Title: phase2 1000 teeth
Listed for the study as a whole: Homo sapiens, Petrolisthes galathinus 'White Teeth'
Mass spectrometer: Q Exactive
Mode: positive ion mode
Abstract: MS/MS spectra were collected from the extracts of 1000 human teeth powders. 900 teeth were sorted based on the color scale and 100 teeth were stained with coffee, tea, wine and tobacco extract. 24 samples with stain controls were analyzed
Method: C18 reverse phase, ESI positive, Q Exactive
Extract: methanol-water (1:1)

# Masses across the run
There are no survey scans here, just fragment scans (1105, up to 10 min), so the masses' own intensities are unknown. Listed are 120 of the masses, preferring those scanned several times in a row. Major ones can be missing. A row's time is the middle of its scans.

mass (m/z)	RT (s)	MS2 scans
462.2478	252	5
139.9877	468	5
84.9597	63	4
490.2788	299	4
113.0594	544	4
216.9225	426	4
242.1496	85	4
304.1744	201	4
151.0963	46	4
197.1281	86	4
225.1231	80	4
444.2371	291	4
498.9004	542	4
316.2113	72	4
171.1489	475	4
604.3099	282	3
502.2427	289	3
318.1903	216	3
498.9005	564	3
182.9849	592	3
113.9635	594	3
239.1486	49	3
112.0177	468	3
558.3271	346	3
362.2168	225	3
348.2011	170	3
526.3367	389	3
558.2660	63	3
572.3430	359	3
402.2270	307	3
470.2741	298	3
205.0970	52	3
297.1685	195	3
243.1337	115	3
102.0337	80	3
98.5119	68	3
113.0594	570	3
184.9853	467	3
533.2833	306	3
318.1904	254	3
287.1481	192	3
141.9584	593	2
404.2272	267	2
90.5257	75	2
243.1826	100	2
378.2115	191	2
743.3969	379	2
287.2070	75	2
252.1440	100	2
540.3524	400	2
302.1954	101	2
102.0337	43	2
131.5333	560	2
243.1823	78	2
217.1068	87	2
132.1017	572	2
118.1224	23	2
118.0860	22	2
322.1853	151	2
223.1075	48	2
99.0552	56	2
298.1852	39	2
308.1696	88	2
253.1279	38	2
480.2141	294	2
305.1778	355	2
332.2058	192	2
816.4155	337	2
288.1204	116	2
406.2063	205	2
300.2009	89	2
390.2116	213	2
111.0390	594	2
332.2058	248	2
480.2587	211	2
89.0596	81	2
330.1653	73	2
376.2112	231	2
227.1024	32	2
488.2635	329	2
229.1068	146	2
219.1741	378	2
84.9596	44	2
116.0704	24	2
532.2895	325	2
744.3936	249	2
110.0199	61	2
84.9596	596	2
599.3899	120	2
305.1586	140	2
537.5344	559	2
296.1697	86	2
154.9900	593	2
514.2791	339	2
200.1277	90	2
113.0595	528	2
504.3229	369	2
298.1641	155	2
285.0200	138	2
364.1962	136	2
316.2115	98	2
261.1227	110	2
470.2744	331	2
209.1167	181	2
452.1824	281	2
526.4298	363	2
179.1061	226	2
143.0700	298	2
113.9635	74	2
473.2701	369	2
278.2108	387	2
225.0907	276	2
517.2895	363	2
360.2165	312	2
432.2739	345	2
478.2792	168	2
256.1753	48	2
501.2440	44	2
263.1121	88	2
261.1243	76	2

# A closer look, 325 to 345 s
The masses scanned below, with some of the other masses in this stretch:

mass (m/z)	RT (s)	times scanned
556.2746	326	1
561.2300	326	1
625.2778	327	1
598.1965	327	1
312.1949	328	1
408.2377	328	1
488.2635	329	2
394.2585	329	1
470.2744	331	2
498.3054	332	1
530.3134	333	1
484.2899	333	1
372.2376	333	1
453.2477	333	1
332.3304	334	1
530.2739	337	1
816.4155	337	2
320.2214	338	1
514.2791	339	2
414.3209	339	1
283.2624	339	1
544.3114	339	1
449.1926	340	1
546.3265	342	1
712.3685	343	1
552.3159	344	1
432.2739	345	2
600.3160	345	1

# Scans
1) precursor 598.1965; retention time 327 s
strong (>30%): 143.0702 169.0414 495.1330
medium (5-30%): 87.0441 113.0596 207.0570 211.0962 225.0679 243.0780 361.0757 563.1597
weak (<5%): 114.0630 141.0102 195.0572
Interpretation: Mass differences fit H2O + NH3 to 563.1597. Low-mass fragments fit 143.0702 C7H11O3+, 113.0596 C6H9O2+, 87.0441 C4H7O2+.

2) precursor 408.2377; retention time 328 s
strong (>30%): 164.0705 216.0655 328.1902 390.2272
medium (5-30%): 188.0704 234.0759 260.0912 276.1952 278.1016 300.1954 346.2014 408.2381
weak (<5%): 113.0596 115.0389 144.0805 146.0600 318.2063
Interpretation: Ion C22H34NO6+, likely [M+H]+ of C22H33NO6; structure open. Confidence 0.99.
Peak formulas, by exact mass:
  408.2381: C22H34NO6+ (precursor)
  390.2272: C22H32NO5+ (loss of H2O)
  346.2014: C20H28NO4+ (loss of C2H6O2)
  328.1902: C20H26NO3+
  300.1954: C19H26NO2+
  278.1016: C14H16NO5+
  276.1952: C17H26NO2+
  234.0759: C12H12NO4+
  216.0655: C12H10NO3+
  188.0704: C11H10NO2+
  164.0705: C9H10NO2+
  144.0805: C10H10N+
  115.0389: C5H7O3+
  113.0596: C6H9O2+

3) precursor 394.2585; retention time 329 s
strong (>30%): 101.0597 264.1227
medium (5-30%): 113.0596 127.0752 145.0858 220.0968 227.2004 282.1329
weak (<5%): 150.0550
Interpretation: Ion formula C22H36NO5+; adduct and structure open. Confidence 0.99. Class: Benzene and substituted derivatives.
Peak formulas, by exact mass:
  282.1329: C14H20NO5+
  264.1227: C14H18NO4+
  227.2004: C14H27O2+
  220.0968: C12H14NO3+
  145.0858: C7H13O3+
  127.0752: C7H11O2+
  113.0596: C6H9O2+
  101.0597: C5H9O2+

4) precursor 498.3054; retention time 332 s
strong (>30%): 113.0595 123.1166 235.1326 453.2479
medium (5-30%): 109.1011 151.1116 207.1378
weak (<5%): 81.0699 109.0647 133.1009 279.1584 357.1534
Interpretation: Ion C26H44NO8+, likely [M+NH4]+ of C26H40O8; structure open. Confidence 0.75.
Peak formulas, by exact mass:
  453.2479: C24H37O8+ (loss of C2H7N)
  235.1326: C14H19O3+
  207.1378: C13H19O2+
  151.1116: C10H15O+
  123.1166: C9H15+
  113.0595: C6H9O2+
  109.1011: C8H13+
  109.0647: C7H9O+
  81.0699: C6H9+

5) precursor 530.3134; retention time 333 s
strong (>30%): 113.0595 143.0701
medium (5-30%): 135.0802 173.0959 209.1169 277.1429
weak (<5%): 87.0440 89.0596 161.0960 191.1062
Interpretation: Formula candidates: C27H48NO7S+, score 0.81. The first would be C27H47NO7S as [M+H]+. If C27H48NO7S+: peaks explained: 277.1429 C16H21O4+, 209.1169 C12H17O3+, 173.0959 C12H13O+, 161.0960 C11H13O+, 143.0701 C7H11O3+, 135.0802 C9H11O+, 113.0595 C6H9O2+.

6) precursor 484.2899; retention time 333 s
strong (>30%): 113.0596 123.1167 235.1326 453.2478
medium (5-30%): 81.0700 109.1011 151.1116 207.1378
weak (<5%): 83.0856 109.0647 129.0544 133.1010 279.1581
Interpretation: Ion formula C25H42NO8+; adduct and structure open. Confidence 0.98.
Peak formulas, by exact mass:
  453.2478: C24H37O8+ (loss of CH5N)
  235.1326: C14H19O3+
  207.1378: C13H19O2+
  151.1116: C10H15O+
  123.1167: C9H15+
  113.0596: C6H9O2+
  109.1011: C8H13+
  81.0700: C6H9+

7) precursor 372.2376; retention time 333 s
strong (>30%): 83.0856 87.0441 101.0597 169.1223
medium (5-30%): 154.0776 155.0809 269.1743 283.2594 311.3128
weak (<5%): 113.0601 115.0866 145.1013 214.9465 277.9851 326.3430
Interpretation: Best ion formula, uncertain: C19H34NO6+. Confidence 0.51.
Peak formulas, by exact mass:
  269.1743: C15H25O4+
  169.1223: C10H17O2+
  145.1013: C11H13+
  101.0597: C5H9O2+
  87.0441: C4H7O2+
  83.0856: C6H11+

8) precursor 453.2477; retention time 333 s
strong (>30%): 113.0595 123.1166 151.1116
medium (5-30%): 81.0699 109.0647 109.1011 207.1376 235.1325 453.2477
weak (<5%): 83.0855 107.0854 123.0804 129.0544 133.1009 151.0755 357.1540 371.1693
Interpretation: Ion formula C24H37O8+; adduct and structure open. Confidence 0.95.
Peak formulas, by exact mass:
  453.2477: C24H37O8+ (precursor)
  235.1325: C14H19O3+
  207.1376: C13H19O2+
  151.1116: C10H15O+
  133.1009: C10H13+
  129.0544: C6H9O3+
  123.1166: C9H15+
  113.0595: C6H9O2+
  109.1011: C8H13+
  109.0647: C7H9O+
  83.0855: C6H11+
  81.0699: C6H9+

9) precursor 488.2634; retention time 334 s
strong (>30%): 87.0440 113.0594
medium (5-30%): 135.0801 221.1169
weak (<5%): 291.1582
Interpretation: Ion C27H38NO7+, likely [M+NH4]+ of C27H34O7; structure open. Confidence 0.99. Class: Benzene and substituted derivatives.
Possible structures for C27H34O7 [M+NH4]+ (probability):
  C=C(C)C(=O)OCCOCCOc1ccc(C(C)(C)c2ccc(OCCOC(C)=O)cc2)cc1 (in silico) (23%)
  something else (77%)
Peak formulas, by exact mass:
  291.1582: C17H23O4+
  221.1169: C13H17O3+
  135.0801: C9H11O+
  113.0594: C6H9O2+
  87.0440: C4H7O2+

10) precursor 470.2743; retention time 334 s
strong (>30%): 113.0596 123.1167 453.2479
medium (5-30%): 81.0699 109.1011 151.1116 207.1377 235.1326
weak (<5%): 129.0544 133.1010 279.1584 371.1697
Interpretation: Ion C24H40NO8+, likely [M+NH4]+ of C24H36O8; structure open. Confidence 0.89.
Peak formulas, by exact mass:
  453.2479: C24H37O8+ (loss of NH3)
  279.1584: C16H23O4+
  235.1326: C14H19O3+
  207.1377: C13H19O2+
  151.1116: C10H15O+
  123.1167: C9H15+
  113.0596: C6H9O2+
  109.1011: C8H13+
  81.0699: C6H9+

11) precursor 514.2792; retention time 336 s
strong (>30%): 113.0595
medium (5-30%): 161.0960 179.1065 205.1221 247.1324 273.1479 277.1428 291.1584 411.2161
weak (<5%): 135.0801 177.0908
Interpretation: Ion C29H40NO7+, likely [M+NH4]+ of C29H36O7; structure open. Confidence 0.99. Class: Benzene and substituted derivatives.
Possible structures for C29H36O7 [M+NH4]+ (probability):
  C=C(C)C(=O)OCCOCCOc1ccc(C(C)(C)c2ccc(OCCOC(=O)C(=C)C)cc2)cc1 (19%)
  something else (81%)
Peak formulas, by exact mass:
  411.2161: C25H31O5+
  291.1584: C17H23O4+
  277.1428: C16H21O4+
  273.1479: C17H21O3+
  247.1324: C15H19O3+
  205.1221: C13H17O2+
  179.1065: C11H15O2+
  161.0960: C11H13O+
  113.0595: C6H9O2+

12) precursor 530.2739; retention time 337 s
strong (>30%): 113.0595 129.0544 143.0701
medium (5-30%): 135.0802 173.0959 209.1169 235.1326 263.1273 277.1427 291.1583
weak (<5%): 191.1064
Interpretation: Ion C29H40NO8+, likely [M+NH4]+ of C29H36O8; structure open. Confidence 1.00. Class: Benzene and substituted derivatives.
Peak formulas, by exact mass:
  291.1583: C17H23O4+
  277.1427: C16H21O4+
  263.1273: C15H19O4+
  235.1326: C14H19O3+
  209.1169: C12H17O3+
  191.1064: C12H15O2+
  173.0959: C12H13O+
  143.0701: C7H11O3+
  135.0802: C9H11O+
  129.0544: C6H9O3+
  113.0595: C6H9O2+

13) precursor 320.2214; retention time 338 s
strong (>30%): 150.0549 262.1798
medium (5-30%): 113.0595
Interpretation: Ion C19H30NO3+, likely [M+H]+ of C19H29NO3; structure open. Confidence 0.89.
Peak formulas, by exact mass:
  262.1798: C16H24NO2+ (loss of C3H6O)
  150.0549: C8H8NO2+
  113.0595: C6H9O2+

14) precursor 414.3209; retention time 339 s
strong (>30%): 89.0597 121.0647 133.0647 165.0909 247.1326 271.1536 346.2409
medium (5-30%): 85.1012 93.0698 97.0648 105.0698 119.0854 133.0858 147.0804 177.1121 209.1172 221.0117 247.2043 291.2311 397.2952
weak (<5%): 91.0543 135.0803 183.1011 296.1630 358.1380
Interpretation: Ion formula C23H44NO5+; adduct and structure open. Confidence 1.00.
Peak formulas, by exact mass:
  397.2952: C23H41O5+ (loss of NH3)
  271.1536: C14H23O5+
  209.1172: C12H17O3+
  183.1011: C10H15O3+
  165.0909: C10H13O2+
  147.0804: C10H11O+
  133.0647: C9H9O+
  121.0647: C8H9O+
  119.0854: C9H11+
  105.0698: C8H9+
  97.0648: C6H9O+
  93.0698: C7H9+
  85.1012: C6H13+

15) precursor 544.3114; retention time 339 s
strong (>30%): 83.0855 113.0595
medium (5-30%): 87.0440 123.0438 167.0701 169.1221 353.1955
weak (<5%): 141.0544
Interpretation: Formula candidates: C27H46NO10+, score 0.82. If C27H46NO10+: fragment formulas: 353.1955 C19H29O6+, 169.1221 C10H17O2+, 167.0701 C9H11O3+, 123.0438 C7H7O2+, 113.0595 C6H9O2+, 87.0440 C4H7O2+, 83.0855 C6H11+.

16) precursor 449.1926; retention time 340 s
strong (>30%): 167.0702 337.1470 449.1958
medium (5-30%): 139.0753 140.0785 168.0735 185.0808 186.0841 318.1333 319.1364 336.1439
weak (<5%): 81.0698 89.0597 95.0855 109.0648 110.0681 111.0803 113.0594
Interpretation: Low-mass fragments fit 111.0803 C7H11O+, 109.0648 C7H9O+.

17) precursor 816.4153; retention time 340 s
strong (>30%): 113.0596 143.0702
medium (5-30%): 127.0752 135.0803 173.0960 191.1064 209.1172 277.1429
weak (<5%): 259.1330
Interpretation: Best ion formula, uncertain: C43H62NO14+. Confidence 0.53.
Peak formulas, by exact mass:
  277.1429: C16H21O4+
  209.1172: C12H17O3+
  191.1064: C12H15O2+
  173.0960: C12H13O+
  143.0702: C7H11O3+
  135.0803: C9H11O+
  127.0752: C7H11O2+
  113.0596: C6H9O2+

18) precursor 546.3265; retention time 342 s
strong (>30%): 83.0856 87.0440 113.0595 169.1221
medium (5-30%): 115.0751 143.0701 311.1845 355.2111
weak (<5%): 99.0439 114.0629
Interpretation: Low-mass fragments fit 143.0701 C7H11O3+, 87.0440 C4H7O2+, 83.0856 C6H11+.

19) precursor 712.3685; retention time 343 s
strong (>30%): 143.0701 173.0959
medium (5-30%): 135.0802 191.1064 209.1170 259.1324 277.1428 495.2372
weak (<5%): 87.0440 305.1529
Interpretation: Formula candidates: C39H54NO11+, score 0.50. If C39H54NO11+: fragments: 495.2372 C29H35O7+, 277.1428 C16H21O4+, 259.1324 C16H19O3+, 209.1170 C12H17O3+, 191.1064 C12H15O2+, 173.0959 C12H13O+, 143.0701 C7H11O3+, 135.0802 C9H11O+.

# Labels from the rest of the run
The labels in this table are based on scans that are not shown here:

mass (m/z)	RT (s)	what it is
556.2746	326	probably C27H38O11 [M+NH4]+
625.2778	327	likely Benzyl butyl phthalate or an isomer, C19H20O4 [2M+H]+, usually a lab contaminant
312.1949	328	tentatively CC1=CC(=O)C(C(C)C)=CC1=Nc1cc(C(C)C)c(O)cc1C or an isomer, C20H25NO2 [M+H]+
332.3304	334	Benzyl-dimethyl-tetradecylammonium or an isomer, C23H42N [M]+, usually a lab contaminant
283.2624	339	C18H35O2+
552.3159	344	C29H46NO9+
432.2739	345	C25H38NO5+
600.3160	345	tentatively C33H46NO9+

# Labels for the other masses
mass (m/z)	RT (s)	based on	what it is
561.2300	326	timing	probably [M+Na]+ of the molecule that gives 556.2746 (C27H38O11)
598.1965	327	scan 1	unknown
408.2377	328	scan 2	probably C22H33NO6 [M+H]+
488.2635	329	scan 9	probably C27H34O7 [M+NH4]+
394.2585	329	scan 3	C22H36NO5+
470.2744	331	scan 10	probably C24H36O8 [M+NH4]+
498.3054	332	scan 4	probably C26H40O8 [M+NH4]+
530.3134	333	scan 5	unknown
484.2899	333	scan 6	C25H42NO8+
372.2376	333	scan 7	tentatively C19H34NO6+
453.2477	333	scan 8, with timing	probably [M+H]+ of the molecule that gives 470.2744 (C24H36O8)
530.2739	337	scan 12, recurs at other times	probably C29H36O8 [M+NH4]+ (perhaps background, or a peak's tail)
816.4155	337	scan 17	tentatively C43H62NO14+
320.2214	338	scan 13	probably C19H29NO3 [M+H]+
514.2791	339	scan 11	probably C29H36O7 [M+NH4]+
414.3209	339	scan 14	C23H44NO5+
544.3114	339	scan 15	unknown
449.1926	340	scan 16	unknown
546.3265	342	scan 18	unknown
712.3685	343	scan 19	unknown

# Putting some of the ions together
- At 326 s, 2 masses probably come from one molecule, C27H38O11: 556.2746 [M+NH4]+ and 561.2300 [M+Na]+.
- At 331 s, 2 masses probably come from one molecule, C24H36O8: 470.2744 [M+NH4]+ and 453.2477 [M+H]+.